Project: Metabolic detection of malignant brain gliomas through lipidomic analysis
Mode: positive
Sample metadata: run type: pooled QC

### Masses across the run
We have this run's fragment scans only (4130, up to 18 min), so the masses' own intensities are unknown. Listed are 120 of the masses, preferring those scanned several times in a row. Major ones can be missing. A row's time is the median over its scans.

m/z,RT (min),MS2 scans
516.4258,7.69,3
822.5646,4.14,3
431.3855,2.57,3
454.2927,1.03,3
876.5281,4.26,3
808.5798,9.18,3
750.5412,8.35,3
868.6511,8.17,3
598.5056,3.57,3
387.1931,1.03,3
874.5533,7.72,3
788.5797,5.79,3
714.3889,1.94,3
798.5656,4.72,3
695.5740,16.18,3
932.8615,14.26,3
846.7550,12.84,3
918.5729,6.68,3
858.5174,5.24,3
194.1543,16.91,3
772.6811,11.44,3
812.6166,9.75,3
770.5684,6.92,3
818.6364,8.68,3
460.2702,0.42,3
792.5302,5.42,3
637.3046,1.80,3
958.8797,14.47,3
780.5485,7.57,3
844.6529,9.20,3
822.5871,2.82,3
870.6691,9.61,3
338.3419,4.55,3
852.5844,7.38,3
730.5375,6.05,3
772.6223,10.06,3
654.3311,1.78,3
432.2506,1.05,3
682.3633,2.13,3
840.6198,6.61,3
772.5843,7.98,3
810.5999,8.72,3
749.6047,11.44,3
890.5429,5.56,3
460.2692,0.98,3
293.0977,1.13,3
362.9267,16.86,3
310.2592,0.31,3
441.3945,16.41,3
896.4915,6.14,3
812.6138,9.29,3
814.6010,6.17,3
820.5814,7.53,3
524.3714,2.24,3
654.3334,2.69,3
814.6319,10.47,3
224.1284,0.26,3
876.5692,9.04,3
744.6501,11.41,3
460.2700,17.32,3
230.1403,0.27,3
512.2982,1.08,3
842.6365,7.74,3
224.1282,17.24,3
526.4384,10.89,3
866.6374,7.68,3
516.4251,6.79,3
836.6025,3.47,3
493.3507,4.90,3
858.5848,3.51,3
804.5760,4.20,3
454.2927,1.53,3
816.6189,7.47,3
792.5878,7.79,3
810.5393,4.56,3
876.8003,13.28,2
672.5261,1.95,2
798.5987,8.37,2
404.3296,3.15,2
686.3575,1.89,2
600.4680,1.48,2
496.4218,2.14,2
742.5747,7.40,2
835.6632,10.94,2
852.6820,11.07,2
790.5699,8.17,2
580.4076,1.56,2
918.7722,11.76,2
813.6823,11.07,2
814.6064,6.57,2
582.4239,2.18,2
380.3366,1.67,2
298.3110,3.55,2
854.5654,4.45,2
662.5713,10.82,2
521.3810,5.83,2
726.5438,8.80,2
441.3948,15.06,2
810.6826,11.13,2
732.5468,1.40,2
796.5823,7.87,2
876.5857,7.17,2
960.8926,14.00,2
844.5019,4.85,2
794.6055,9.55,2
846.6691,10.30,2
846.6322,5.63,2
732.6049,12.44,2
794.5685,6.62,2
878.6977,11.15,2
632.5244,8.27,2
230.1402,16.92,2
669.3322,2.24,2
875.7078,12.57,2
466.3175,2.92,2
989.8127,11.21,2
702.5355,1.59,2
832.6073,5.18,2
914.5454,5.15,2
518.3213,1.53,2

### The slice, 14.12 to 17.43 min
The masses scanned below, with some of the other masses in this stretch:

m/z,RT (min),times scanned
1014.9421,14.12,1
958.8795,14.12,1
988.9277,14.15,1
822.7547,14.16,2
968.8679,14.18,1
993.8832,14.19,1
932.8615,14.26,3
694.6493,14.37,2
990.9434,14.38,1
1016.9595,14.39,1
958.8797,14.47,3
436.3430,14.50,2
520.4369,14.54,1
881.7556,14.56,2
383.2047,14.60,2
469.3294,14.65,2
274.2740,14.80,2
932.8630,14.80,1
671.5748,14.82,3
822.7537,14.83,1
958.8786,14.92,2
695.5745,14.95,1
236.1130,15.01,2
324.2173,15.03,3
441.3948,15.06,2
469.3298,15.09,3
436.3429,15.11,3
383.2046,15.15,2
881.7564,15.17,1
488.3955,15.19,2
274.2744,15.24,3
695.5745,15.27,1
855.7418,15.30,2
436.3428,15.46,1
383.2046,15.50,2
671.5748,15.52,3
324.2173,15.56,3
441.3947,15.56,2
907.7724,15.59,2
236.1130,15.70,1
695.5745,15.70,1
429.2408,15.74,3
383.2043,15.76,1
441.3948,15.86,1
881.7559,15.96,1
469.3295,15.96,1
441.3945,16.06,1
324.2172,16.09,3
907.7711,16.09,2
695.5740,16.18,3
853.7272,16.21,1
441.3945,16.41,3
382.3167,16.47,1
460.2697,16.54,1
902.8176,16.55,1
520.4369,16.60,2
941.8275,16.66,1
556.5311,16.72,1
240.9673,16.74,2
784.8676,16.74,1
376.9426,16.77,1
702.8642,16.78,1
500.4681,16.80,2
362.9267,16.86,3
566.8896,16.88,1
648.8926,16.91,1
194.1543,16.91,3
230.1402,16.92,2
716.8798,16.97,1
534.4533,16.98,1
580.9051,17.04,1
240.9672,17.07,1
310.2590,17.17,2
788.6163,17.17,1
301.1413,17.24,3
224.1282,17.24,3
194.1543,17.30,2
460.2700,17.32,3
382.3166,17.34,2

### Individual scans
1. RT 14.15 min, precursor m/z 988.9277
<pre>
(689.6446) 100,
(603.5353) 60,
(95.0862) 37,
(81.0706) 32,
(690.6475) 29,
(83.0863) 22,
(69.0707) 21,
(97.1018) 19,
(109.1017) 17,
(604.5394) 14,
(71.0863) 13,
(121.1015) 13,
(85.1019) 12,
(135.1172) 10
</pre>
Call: triacylglycerol; TG 60:2; C63H118O6; [M+NH4]+. Sum composition; the individual chains are not resolved.
Peaks: 69.0707 C5H9+ | 71.0863 C5H11+ | 81.0706 C6H9+ | 83.0863 C6H11+ | 85.1019 C6H13+ | 95.0862 C7H11+ | 97.1018 C7H13+ | 109.1017 C8H13+ | 121.1015 C9H13+ | 135.1172 C10H15+ | 603.5353 C39H71O4+ | 689.6446 C45H85O4+

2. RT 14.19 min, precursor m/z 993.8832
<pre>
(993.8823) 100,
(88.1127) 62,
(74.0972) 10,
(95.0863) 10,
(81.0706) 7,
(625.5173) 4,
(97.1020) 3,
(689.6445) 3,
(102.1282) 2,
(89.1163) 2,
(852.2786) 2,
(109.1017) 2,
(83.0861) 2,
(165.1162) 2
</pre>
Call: Elutes with scan 1, and together they fit one molecule, C63H118O6, as [M+NH4]+ there and [M+Na]+ here. The ion is then C63H118NaO6+.

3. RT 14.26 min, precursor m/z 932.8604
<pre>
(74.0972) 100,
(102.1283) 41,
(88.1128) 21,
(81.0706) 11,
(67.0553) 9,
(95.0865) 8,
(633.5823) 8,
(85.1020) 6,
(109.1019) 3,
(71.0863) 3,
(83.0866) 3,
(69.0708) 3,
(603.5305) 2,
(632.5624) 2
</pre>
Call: Best ion formula, uncertain: C59H114NO6+. (p = 0.74).
Peaks: 67.0553 C5H7+ | 81.0706 C6H9+ | 85.1020 C6H13+ | 95.0865 C7H11+ | 633.5823 C41H77O4+

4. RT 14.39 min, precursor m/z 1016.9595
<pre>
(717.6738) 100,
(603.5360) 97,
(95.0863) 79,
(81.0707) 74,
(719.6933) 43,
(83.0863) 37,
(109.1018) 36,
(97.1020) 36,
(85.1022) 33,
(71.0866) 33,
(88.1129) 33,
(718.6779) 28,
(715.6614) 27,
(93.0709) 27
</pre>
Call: Ion formula C65H126NO6+; adduct and structure open. (p = 0.99).
Peaks: 71.0866 C5H11+ | 81.0707 C6H9+ | 83.0863 C6H11+ | 85.1022 C6H13+ | 93.0709 C7H9+ | 95.0863 C7H11+ | 97.1020 C7H13+ | 109.1018 C8H13+ | 603.5360 C39H71O4+ | 715.6614 C47H87O4+ | 719.6933 C47H91O4+

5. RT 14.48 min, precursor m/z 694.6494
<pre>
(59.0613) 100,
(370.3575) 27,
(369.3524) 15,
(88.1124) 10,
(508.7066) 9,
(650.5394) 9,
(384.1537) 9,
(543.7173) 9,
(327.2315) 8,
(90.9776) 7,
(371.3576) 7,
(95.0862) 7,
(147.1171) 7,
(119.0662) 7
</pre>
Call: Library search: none. Formula: undetermined. Small ions: 147.1171 C11H15+, 95.0862 C7H11+, 88.1124 C5H14N+, 59.0613 C2H7N2+.

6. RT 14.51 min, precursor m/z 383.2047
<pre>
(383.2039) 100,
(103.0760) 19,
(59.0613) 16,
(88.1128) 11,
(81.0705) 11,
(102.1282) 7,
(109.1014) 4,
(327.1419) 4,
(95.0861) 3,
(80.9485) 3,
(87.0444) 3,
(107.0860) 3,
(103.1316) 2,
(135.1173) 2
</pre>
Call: [M+Na]+ of C18H32O7, probably Tributyl citrate, CCCCOC(=O)CC(O)(CC(=O)OCCCC)C(=O)OCCCC. (p = 0.70).
Ranked candidates for C18H32O7 [M+Na]+: Tributyl citrate, CCCCOC(=O)CC(O)(CC(=O)OCCCC)C(=O)OCCCC: 0.70 | none of these: 0.30
Peaks: 81.0705 C6H9+ | 87.0444 C4H7O2+ | 95.0861 C7H11+ | 103.0760 C5H11O2+ (piece *C(=O)OCCCC) | 107.0860 C8H11+ | 109.1014 C8H13+ | 135.1173 C10H15+ | 327.1419 C14H24NaO7+ (C4H8 lost) | 383.2039 C18H32NaO7+ (precursor)

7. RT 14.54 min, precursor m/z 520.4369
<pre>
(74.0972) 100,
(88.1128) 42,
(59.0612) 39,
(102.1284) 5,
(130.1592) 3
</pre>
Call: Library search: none. Formula: undetermined. Small ions: 88.1128 C5H14N+, 74.0972 C4H12N+, 59.0612 C2H7N2+.

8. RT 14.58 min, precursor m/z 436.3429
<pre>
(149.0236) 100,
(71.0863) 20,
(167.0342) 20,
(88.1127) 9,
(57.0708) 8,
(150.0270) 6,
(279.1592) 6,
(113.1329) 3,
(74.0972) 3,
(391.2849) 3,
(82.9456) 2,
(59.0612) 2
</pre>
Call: Likely formula C26H42O4 ([M+NH4]+, ion C26H46NO4+). (p = 0.91).
Ranked candidates for C26H42O4 [M+NH4]+: Dinonyl phthalate, CCCCCCCCCOC(=O)c1ccccc1C(=O)OCCCCCCCCC: 0.11 | Octyl decyl phthalate, CCCCCCCCCCOC(=O)c1ccccc1C(=O)OCCCCCCCC: 0.05 | 1-O-heptyl 2-O-undecyl benzene-1,2-dicarboxylate, CCCCCCCCCCCOC(=O)c1ccccc1C(=O)OCCCCCCC: 0.04 | bis(2-ethylheptyl) benzene-1,2-dicarboxylate, CCCCCC(CC)COC(=O)c1ccccc1C(=O)OCC(CC)CCCCC: 0.03 | none of these: 0.77
Peaks: 57.0708 C4H9+ | 71.0863 C5H11+ | 149.0236 C8H5O3+ | 167.0342 C8H7O4+ | 279.1592 C16H23O4+ (C10H23N lost)

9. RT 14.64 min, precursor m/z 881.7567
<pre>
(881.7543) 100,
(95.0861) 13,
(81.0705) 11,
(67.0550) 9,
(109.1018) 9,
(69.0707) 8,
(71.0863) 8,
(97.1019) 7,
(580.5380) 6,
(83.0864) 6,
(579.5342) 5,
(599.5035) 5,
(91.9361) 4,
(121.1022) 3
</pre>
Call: Likely formula C55H102O6 ([M+Na]+, ion C55H102NaO6+). (p = 0.86).
Peaks: 67.0550 C5H7+ | 69.0707 C5H9+ | 71.0863 C5H11+ | 81.0705 C6H9+ | 83.0864 C6H11+ | 95.0861 C7H11+ | 97.1019 C7H13+ | 109.1018 C8H13+ | 121.1022 C9H13+ | 881.7543 C55H102NaO6+ (precursor)

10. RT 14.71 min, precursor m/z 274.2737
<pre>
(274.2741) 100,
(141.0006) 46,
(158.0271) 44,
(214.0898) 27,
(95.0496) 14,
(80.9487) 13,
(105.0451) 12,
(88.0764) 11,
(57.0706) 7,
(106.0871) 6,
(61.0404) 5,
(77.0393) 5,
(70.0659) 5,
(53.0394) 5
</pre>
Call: Ion formula C16H36NO2+; adduct and structure open. Much of the strong signal is not assigned to this ion.

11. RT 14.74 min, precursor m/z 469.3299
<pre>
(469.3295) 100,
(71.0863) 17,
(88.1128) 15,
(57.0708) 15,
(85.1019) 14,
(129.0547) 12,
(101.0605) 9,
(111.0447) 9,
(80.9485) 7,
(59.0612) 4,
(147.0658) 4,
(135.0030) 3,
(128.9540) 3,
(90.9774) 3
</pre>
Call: Best ion formula, uncertain: C28H46NaO4+. This ion alone may not settle the call. (p = 0.83).
Peaks: 57.0708 C4H9+ | 71.0863 C5H11+ | 85.1019 C6H13+ | 101.0605 C5H9O2+ | 111.0447 C6H7O2+ | 129.0547 C6H9O3+ | 147.0658 C6H11O4+ | 469.3295 C28H46NaO4+ (precursor)

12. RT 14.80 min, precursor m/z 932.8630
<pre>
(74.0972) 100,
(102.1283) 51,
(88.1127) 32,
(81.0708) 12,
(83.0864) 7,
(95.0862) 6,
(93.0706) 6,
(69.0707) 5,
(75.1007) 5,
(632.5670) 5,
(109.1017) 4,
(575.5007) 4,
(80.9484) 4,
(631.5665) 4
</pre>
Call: Best ion formula, uncertain: C59H114NO6+. A better scan would help confirm this. (p = 0.72).
Peaks: 69.0707 C5H9+ | 81.0708 C6H9+ | 83.0864 C6H11+ | 93.0706 C7H9+ | 95.0862 C7H11+ | 109.1017 C8H13+ | 632.5670 C40H74NO4+

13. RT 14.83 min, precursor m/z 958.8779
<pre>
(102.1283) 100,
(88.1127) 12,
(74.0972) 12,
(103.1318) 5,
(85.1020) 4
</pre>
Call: Ion formula C61H116NO6+; adduct and structure open. A better scan would help confirm this. (p = 0.95)

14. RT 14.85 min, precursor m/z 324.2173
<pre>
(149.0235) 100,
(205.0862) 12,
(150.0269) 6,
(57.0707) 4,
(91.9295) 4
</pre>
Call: [M+NH4]+ of C18H26O4; a weak lead is 2-O-(3-methylbutyl) 1-O-pentyl benzene-1,2-dicarboxylate, CCCCCOC(=O)c1ccccc1C(=O)OCCC(C)C or something close to it. (p = 0.51).
Peaks: 57.0707 C4H9+ | 149.0235 C8H5O3+

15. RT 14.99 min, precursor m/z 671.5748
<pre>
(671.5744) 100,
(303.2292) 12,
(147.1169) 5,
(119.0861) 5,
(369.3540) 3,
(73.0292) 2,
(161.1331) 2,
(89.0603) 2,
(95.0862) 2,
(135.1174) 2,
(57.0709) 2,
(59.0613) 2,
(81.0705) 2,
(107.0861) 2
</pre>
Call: Likely formula C45H76O2 ([M+Na]+, ion C45H76NaO2+). (p = 0.90). Likely class: Steroids and steroid derivatives.
Peaks: 57.0709 C4H9+ | 73.0292 C3H5O2+ | 81.0705 C6H9+ | 95.0862 C7H11+ | 107.0861 C8H11+ | 119.0861 C9H11+ | 135.1174 C10H15+ | 147.1169 C11H15+ | 161.1331 C12H17+ | 303.2292 C18H32NaO2+ | 369.3540 C27H45+ | 671.5744 C45H76NaO2+ (precursor)

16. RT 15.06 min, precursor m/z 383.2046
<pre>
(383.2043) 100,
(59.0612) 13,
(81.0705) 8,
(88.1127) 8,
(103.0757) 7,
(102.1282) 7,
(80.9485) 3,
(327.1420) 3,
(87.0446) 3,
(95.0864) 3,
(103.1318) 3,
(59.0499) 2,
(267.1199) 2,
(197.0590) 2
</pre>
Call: Best ion formula, uncertain: C18H32NaO7+.

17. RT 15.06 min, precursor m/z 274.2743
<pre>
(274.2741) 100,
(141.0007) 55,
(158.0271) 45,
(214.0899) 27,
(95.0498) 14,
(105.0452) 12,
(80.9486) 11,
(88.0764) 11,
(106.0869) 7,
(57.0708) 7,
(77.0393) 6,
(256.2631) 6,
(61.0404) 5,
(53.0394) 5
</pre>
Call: Ion formula C16H36NO2+; adduct and structure open. Much of the strong signal is not assigned to this ion.

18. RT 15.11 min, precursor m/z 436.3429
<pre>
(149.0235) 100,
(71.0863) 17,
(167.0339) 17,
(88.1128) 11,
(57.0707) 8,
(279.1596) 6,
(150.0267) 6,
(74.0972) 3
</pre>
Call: Likely formula C26H42O4 ([M+NH4]+, ion C26H46NO4+). (p = 0.91). Likely class: Benzene and substituted derivatives.
Ranked candidates for C26H42O4 [M+NH4]+: Dinonyl phthalate, CCCCCCCCCOC(=O)c1ccccc1C(=O)OCCCCCCCCC: 0.11 | Octyl decyl phthalate, CCCCCCCCCCOC(=O)c1ccccc1C(=O)OCCCCCCCC: 0.05 | 1-O-heptyl 2-O-undecyl benzene-1,2-dicarboxylate, CCCCCCCCCCCOC(=O)c1ccccc1C(=O)OCCCCCCC: 0.04 | bis(2-ethylheptyl) benzene-1,2-dicarboxylate, CCCCCC(CC)COC(=O)c1ccccc1C(=O)OCC(CC)CCCCC: 0.03 | none of these: 0.77
Peaks: 57.0707 C4H9+ | 71.0863 C5H11+ | 149.0235 C8H5O3+ | 167.0339 C8H7O4+ | 279.1596 C16H23O4+ (C10H23N lost)

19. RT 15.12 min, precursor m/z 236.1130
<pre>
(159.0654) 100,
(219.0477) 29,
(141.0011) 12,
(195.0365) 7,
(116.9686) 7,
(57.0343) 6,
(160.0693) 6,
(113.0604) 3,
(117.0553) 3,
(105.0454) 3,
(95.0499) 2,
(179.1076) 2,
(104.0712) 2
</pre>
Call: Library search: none. Formula candidates: C9H18NO6+ 0.24. Small ions: 57.0343 C3H5O+.

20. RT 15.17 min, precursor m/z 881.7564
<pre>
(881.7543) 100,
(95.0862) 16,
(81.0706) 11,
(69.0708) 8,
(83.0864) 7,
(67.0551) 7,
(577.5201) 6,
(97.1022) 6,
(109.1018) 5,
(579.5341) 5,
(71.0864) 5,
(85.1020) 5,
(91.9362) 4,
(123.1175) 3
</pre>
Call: Likely formula C55H102O6 ([M+Na]+, ion C55H102NaO6+). (p = 0.87).
Peaks: 67.0551 C5H7+ | 69.0708 C5H9+ | 71.0864 C5H11+ | 81.0706 C6H9+ | 83.0864 C6H11+ | 85.1020 C6H13+ | 95.0862 C7H11+ | 97.1022 C7H13+ | 109.1018 C8H13+ | 123.1175 C9H15+ | 881.7543 C55H102NaO6+ (precursor)

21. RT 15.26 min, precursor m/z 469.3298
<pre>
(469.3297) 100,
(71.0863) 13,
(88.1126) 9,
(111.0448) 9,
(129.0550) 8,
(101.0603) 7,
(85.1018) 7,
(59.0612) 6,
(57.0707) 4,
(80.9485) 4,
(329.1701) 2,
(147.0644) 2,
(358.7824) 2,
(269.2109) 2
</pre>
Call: Best ion formula, uncertain: C28H46NaO4+. This ion alone may not settle the call. (p = 0.66).
Peaks: 57.0707 C4H9+ | 71.0863 C5H11+ | 85.1018 C6H13+ | 101.0603 C5H9O2+ | 111.0448 C6H7O2+ | 129.0550 C6H9O3+ | 469.3297 C28H46NaO4+ (precursor)

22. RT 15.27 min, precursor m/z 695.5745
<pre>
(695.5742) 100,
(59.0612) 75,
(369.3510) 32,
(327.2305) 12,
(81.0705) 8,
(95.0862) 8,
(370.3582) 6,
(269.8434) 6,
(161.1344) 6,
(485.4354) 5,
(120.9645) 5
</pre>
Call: Best ion formula, uncertain: C47H76NaO2+.

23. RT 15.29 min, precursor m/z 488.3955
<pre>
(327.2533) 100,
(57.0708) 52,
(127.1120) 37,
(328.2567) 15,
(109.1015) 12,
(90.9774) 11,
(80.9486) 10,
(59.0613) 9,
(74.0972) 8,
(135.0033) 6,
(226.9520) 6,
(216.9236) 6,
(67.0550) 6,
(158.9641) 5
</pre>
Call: Best ion formula, uncertain: C27H54NO6+.
Peaks: 57.0708 C4H9+ | 67.0550 C5H7+ | 109.1015 C8H13+ | 127.1120 C8H15O+ | 327.2533 C19H35O4+ (C8H19NO2 lost)

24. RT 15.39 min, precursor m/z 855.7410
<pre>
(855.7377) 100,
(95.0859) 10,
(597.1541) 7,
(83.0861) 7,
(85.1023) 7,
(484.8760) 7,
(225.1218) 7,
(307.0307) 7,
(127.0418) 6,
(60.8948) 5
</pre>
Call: A weak lead: HexCer 44:2;O2, C50H95NO8, [M+NH4]+. A better scan would help confirm this. (p = 0.66).
Peaks: 83.0861 C6H11+ | 85.1023 C6H13+ | 95.0859 C7H11+ | 127.0418 C9H5N+• | 855.7377 C50H99N2O8+ (precursor)

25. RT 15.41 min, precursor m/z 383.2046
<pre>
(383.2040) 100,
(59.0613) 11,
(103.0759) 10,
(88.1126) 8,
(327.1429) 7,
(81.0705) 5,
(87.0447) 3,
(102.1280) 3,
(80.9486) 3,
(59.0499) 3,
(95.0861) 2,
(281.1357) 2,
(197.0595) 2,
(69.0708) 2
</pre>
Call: Best ion formula, uncertain: C18H32NaO7+. (p = 0.72).
Peaks: 59.0499 C3H7O+ | 69.0708 C5H9+ | 81.0705 C6H9+ | 87.0447 C4H7O2+ | 95.0861 C7H11+ | 103.0759 C5H11O2+ | 281.1357 C13H22NaO5+ (C5H10O2 lost) | 327.1429 C14H24NaO7+ (C4H8 lost) | 383.2040 C18H32NaO7+ (precursor)

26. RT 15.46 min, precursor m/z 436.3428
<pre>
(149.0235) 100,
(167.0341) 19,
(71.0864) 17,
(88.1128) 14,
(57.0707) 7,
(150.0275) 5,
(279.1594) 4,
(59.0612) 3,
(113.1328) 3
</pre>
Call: Likely formula C26H42O4 ([M+NH4]+, ion C26H46NO4+). (p = 0.91).
Ranked candidates for C26H42O4 [M+NH4]+: Dinonyl phthalate, CCCCCCCCCOC(=O)c1ccccc1C(=O)OCCCCCCCCC: 0.11 | Octyl decyl phthalate, CCCCCCCCCCOC(=O)c1ccccc1C(=O)OCCCCCCCC: 0.05 | 1-O-heptyl 2-O-undecyl benzene-1,2-dicarboxylate, CCCCCCCCCCCOC(=O)c1ccccc1C(=O)OCCCCCCC: 0.04 | bis(2-ethylheptyl) benzene-1,2-dicarboxylate, CCCCCC(CC)COC(=O)c1ccccc1C(=O)OCC(CC)CCCCC: 0.03 | none of these: 0.77
Peaks: 57.0707 C4H9+ | 71.0864 C5H11+ | 149.0235 C8H5O3+ | 167.0341 C8H7O4+

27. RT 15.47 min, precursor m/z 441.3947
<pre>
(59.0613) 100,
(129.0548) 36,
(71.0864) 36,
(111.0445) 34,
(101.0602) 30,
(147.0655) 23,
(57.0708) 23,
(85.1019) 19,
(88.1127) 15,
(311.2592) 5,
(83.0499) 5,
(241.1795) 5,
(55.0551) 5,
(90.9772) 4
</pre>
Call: Likely formula C27H52O4 ([M+H]+, ion C27H53O4+). (p = 0.90).
Ranked candidates for C27H52O4 [M+H]+: CCCCCCCCCCCCCOC(=O)CCCCC(=O)OCCCCCCCC (in silico): 0.14 | none of these: 0.86
Peaks: 55.0551 C4H7+ | 57.0708 C4H9+ | 71.0864 C5H11+ | 83.0499 C5H7O+ | 85.1019 C6H13+ | 101.0602 C5H9O2+ | 111.0445 C6H7O2+ | 129.0548 C6H9O3+ | 147.0655 C6H11O4+ | 241.1795 C14H25O3+ | 311.2592 C19H35O3+ (C8H18O lost)

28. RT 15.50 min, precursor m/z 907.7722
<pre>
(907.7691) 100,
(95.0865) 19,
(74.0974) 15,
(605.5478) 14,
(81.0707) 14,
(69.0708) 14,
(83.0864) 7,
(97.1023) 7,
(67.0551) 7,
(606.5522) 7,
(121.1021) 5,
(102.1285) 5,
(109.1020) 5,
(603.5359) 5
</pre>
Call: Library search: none. Formula: undetermined. Small ions: 121.1021 C9H13+, 109.1020 C8H13+, 102.1285 C6H16N+, 97.1023 C7H13+, 95.0865 C7H11+, 83.0864 C6H11+, 81.0707 C6H9+, 74.0974 C4H12N+, 69.0708 C5H9+, 67.0551 C5H7+.

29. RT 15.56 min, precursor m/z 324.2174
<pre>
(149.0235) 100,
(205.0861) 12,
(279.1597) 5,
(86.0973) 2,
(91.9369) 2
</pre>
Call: [M+NH4]+ of C18H26O4; a weak lead is 2-O-(3-methylbutyl) 1-O-pentyl benzene-1,2-dicarboxylate, CCCCCOC(=O)c1ccccc1C(=O)OCCC(C)C or something close to it. (p = 0.51). Likely class: Benzene and substituted derivatives.
Peaks: 149.0235 C8H5O3+ | 279.1597 C16H23O4+ (C2H7N lost)

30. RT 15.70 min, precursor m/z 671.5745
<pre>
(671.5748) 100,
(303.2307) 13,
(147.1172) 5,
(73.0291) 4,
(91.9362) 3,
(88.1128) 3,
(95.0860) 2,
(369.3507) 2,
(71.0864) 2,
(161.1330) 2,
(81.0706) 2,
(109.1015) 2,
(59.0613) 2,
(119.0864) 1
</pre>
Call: A weak lead: CE 18:2, C45H76O2, [M+Na]+. (p = 0.53).
Peaks: 71.0864 C5H11+ | 73.0291 C3H5O2+ | 81.0706 C6H9+ | 95.0860 C7H11+ | 109.1015 C8H13+ | 119.0864 C9H11+ | 147.1172 C11H15+ | 161.1330 C12H17+ | 303.2307 C18H32NaO2+ | 671.5748 C45H76NaO2+ (precursor)

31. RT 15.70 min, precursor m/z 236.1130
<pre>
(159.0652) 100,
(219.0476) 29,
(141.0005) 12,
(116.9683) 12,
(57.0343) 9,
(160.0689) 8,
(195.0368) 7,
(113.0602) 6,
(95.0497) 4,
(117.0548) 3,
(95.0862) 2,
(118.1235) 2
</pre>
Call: [M+NH4]+ of C9H14O6; probably triacetin, CC(=O)OCC(COC(C)=O)OC(C)=O or a near isomer. (p = 0.81).
Ranked candidates for C9H14O6 [M+NH4]+: triacetin, CC(=O)OCC(COC(C)=O)OC(C)=O: 0.40 | 1,1-diacetyloxypropan-2-yl acetate, CC(=O)OC(C)C(OC(C)=O)OC(C)=O: 0.04 | none of these: 0.56
Peaks: 57.0343 C3H5O+ (C6H13NO5 lost) | 113.0602 C6H9O2+ (C3H9NO4 lost) | 159.0652 C7H11O4+ (C2H7NO2 lost)

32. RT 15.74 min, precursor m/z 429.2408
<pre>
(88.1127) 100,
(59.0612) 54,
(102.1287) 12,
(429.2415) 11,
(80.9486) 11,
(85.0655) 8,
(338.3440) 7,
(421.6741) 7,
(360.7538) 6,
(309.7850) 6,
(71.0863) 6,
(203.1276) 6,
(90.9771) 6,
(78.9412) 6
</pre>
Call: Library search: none. Formula: undetermined. Small ions: 102.1287 C6H16N+, 88.1127 C5H14N+, 85.0655 C5H9O+, 71.0863 C5H11+, 59.0612 C2H7N2+.

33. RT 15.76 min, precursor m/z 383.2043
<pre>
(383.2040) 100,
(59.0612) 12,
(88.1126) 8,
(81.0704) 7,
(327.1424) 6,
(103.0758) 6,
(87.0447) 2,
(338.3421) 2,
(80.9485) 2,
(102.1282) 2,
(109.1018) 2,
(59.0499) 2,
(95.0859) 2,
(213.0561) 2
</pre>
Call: Best ion formula, uncertain: C18H32NaO7+.

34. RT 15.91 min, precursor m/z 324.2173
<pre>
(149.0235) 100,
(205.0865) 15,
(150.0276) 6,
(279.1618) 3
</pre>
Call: [M+NH4]+ of C18H26O4; a weak lead is 2-O-(3-methylbutyl) 1-O-pentyl benzene-1,2-dicarboxylate, CCCCCOC(=O)c1ccccc1C(=O)OCCC(C)C or something close to it. (p = 0.51). Likely class: Benzene and substituted derivatives.
Peaks: 149.0235 C8H5O3+

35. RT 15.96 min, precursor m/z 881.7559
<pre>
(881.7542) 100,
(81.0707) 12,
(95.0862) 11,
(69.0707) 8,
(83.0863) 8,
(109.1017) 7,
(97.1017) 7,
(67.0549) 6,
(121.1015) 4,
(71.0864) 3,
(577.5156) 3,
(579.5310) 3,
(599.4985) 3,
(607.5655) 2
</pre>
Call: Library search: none. Formula: undetermined. Small ions: 121.1015 C9H13+, 109.1017 C8H13+, 97.1017 C7H13+, 95.0862 C7H11+, 83.0863 C6H11+, 81.0707 C6H9+, 71.0864 C5H11+, 69.0707 C5H9+, 67.0549 C5H7+.

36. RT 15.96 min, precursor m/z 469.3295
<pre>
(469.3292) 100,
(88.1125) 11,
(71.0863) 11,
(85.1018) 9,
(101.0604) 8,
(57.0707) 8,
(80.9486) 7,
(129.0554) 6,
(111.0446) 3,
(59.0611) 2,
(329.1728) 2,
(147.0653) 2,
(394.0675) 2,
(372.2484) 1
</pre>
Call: Best ion formula, uncertain: C28H46NaO4+. This ion alone may not settle the call. (p = 0.64).
Peaks: 57.0707 C4H9+ | 71.0863 C5H11+ | 85.1018 C6H13+ | 101.0604 C5H9O2+ | 111.0446 C6H7O2+ | 129.0554 C6H9O3+ | 147.0653 C6H11O4+ | 329.1728 C18H26NaO4+ (C10H20 lost) | 469.3292 C28H46NaO4+ (precursor)

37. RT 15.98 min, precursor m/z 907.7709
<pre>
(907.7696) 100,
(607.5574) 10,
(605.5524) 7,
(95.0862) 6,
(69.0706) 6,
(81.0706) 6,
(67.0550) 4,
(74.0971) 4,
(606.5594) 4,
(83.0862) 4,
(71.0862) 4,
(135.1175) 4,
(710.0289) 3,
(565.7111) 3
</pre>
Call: A weak lead: HexCer 48:4;O2, C54H99NO8, [M+NH4]+. (p = 0.65).
Peaks: 67.0550 C5H7+ | 69.0706 C5H9+ | 71.0862 C5H11+ | 74.0971 C4H12N+ | 81.0706 C6H9+ | 83.0862 C6H11+ | 95.0862 C7H11+ | 135.1175 C10H15+ | 907.7696 C54H103N2O8+ (precursor)

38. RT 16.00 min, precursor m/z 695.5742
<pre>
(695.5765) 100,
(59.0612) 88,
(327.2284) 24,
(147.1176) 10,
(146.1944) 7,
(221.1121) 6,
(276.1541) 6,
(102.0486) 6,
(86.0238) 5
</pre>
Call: Best ion formula, uncertain: C47H76NaO2+. A better scan would help confirm this.

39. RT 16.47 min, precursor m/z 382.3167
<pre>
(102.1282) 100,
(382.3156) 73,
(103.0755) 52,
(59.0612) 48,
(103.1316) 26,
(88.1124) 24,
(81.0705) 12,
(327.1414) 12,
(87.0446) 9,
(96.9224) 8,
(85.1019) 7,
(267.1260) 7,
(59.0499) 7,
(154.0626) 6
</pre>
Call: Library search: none. Formula candidates: C20H40N5O2+ 0.23. Small ions: 102.1282 C6H16N+, 88.1124 C5H14N+, 87.0446 C4H7O2+, 85.1019 C6H13+, 81.0705 C6H9+, 59.0612 C2H7N2+, 59.0499 C3H7O+.

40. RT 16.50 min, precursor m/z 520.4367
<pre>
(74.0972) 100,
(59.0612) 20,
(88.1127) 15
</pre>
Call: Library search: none. Formula: undetermined. Small ions: 88.1127 C5H14N+, 74.0972 C4H12N+, 59.0612 C2H7N2+.

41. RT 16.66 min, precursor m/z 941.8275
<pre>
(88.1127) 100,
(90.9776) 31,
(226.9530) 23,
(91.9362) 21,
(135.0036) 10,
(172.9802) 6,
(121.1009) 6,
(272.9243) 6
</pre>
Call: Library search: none. Formula: undetermined. Small ions: 121.1009 C9H13+, 88.1127 C5H14N+.

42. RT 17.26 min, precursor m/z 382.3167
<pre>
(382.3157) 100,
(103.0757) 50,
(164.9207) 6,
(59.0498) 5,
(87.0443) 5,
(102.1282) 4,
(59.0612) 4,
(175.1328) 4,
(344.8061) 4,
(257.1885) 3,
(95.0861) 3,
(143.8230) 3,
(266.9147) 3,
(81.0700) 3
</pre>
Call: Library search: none. Formula: undetermined. Small ions: 102.1282 C6H16N+, 95.0861 C7H11+, 87.0443 C4H7O2+, 81.0700 C6H9+, 59.0612 C2H7N2+, 59.0498 C3H7O+.

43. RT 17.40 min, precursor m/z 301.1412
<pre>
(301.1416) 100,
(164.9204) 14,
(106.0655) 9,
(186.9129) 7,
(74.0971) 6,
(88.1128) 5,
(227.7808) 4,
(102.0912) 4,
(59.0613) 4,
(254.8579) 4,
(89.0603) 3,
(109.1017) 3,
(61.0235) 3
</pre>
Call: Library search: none. Formula: undetermined. Small ions: 109.1017 C8H13+, 106.0655 C7H8N+, 89.0603 C4H9O2+, 88.1128 C5H14N+, 74.0971 C4H12N+, 59.0613 C2H7N2+. Often a marker: 89.0603 (polyethylene glycol unit); isomers are possible.

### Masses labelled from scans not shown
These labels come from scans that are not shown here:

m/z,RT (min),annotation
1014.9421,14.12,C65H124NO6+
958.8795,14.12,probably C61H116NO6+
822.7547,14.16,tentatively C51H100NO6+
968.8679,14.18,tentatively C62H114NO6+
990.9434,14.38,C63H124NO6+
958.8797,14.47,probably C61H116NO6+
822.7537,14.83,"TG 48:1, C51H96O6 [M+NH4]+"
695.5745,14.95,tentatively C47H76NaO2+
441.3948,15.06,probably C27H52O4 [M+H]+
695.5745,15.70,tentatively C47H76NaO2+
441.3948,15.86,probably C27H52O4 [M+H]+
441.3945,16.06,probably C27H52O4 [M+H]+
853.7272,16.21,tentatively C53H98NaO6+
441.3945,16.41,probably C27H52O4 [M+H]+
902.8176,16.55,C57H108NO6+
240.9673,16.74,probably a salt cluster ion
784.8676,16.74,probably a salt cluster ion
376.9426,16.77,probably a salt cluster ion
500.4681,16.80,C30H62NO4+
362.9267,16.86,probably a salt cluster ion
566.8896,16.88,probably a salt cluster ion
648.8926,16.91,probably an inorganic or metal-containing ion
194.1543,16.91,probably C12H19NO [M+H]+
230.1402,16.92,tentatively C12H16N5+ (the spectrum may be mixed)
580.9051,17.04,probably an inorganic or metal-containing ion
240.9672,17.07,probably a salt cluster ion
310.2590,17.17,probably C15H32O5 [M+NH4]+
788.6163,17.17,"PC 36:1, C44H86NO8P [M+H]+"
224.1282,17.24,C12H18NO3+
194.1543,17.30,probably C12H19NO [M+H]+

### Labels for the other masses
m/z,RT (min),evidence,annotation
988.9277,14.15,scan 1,"TG 60:2, C63H118O6 [M+NH4]+"
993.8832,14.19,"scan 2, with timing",probably [M+Na]+ of the molecule that gives 988.9277 (TG 60:2)
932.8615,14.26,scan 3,tentatively C59H114NO6+
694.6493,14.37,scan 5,no label
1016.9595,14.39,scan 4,C65H126NO6+
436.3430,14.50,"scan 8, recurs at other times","probably C26H42O4 [M+NH4]+ (perhaps background, or a peak's tail)"
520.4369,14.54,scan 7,no label
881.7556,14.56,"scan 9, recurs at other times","probably C55H102O6 [M+Na]+ (perhaps background, or a peak's tail)"
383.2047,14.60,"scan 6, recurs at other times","likely Tributyl citrate, C18H32O7 [M+Na]+, usually a lab contaminant (perhaps background, or a peak's tail)"
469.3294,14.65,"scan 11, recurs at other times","tentatively C28H46NaO4+ (perhaps background, or a peak's tail)"
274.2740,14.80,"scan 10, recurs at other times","probably C16H36NO2+ (the spectrum may be mixed) (perhaps background, or a peak's tail)"
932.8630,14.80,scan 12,tentatively C59H114NO6+
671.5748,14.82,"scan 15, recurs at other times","probably C45H76O2 [M+Na]+ (perhaps background, or a peak's tail)"
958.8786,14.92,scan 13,probably C61H116NO6+
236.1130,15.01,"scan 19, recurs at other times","no label (perhaps background, or a peak's tail)"
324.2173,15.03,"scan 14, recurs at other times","tentatively 2-O-(3-methylbutyl) 1-O-pentyl benzene-1,2-dicarboxylate or an isomer, C18H26O4 [M+NH4]+, usually a lab contaminant (perhaps background, or a peak's tail)"
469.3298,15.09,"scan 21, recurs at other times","tentatively C28H46NaO4+ (perhaps background, or a peak's tail)"
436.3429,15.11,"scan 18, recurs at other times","probably C26H42O4 [M+NH4]+ (perhaps background, or a peak's tail)"
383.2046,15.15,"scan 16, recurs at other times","tentatively C18H32NaO7+ (perhaps background, or a peak's tail)"
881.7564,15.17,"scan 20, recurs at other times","probably C55H102O6 [M+Na]+ (perhaps background, or a peak's tail)"
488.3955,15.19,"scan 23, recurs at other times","tentatively C27H54NO6+ (perhaps background, or a peak's tail)"
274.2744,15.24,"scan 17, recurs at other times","probably C16H36NO2+ (the spectrum may be mixed) (perhaps background, or a peak's tail)"
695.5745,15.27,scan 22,tentatively C47H76NaO2+
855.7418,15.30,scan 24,"tentatively HexCer 44:2;O2, C50H95NO8 [M+NH4]+"
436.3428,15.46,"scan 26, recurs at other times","probably C26H42O4 [M+NH4]+ (perhaps background, or a peak's tail)"
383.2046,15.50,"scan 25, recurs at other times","tentatively C18H32NaO7+ (perhaps background, or a peak's tail)"
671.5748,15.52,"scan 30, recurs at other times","tentatively CE 18:2, C45H76O2 [M+Na]+ (perhaps background, or a peak's tail)"
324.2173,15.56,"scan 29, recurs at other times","tentatively 2-O-(3-methylbutyl) 1-O-pentyl benzene-1,2-dicarboxylate or an isomer, C18H26O4 [M+NH4]+, usually a lab contaminant (perhaps background, or a peak's tail)"
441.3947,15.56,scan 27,probably C27H52O4 [M+H]+
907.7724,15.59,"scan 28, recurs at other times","no label (perhaps background, or a peak's tail)"
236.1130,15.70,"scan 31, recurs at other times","likely triacetin or an isomer, C9H14O6 [M+NH4]+ (perhaps background, or a peak's tail)"
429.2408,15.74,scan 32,no label
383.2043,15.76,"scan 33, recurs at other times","tentatively C18H32NaO7+ (perhaps background, or a peak's tail)"
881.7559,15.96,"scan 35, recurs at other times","no label (perhaps background, or a peak's tail)"
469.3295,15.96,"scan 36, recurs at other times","tentatively C28H46NaO4+ (perhaps background, or a peak's tail)"
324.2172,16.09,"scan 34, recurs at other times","tentatively 2-O-(3-methylbutyl) 1-O-pentyl benzene-1,2-dicarboxylate or an isomer, C18H26O4 [M+NH4]+, usually a lab contaminant (perhaps background, or a peak's tail)"
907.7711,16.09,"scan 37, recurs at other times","tentatively HexCer 48:4;O2, C54H99NO8 [M+NH4]+ (perhaps background, or a peak's tail)"
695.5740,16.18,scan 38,tentatively C47H76NaO2+
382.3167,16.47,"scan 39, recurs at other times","no label (perhaps background, or a peak's tail)"
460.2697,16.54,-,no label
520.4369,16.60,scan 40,no label
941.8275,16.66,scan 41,no label
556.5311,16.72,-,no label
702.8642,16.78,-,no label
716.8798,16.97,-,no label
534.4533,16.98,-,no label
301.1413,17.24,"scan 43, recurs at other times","no label (perhaps background, or a peak's tail)"
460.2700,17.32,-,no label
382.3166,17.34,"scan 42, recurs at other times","no label (perhaps background, or a peak's tail)"

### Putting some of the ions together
- At 14.15 min, 2 masses probably come from one molecule, TG 60:2 (C63H118O6): 988.9277 [M+NH4]+ and 993.8832 [M+Na]+.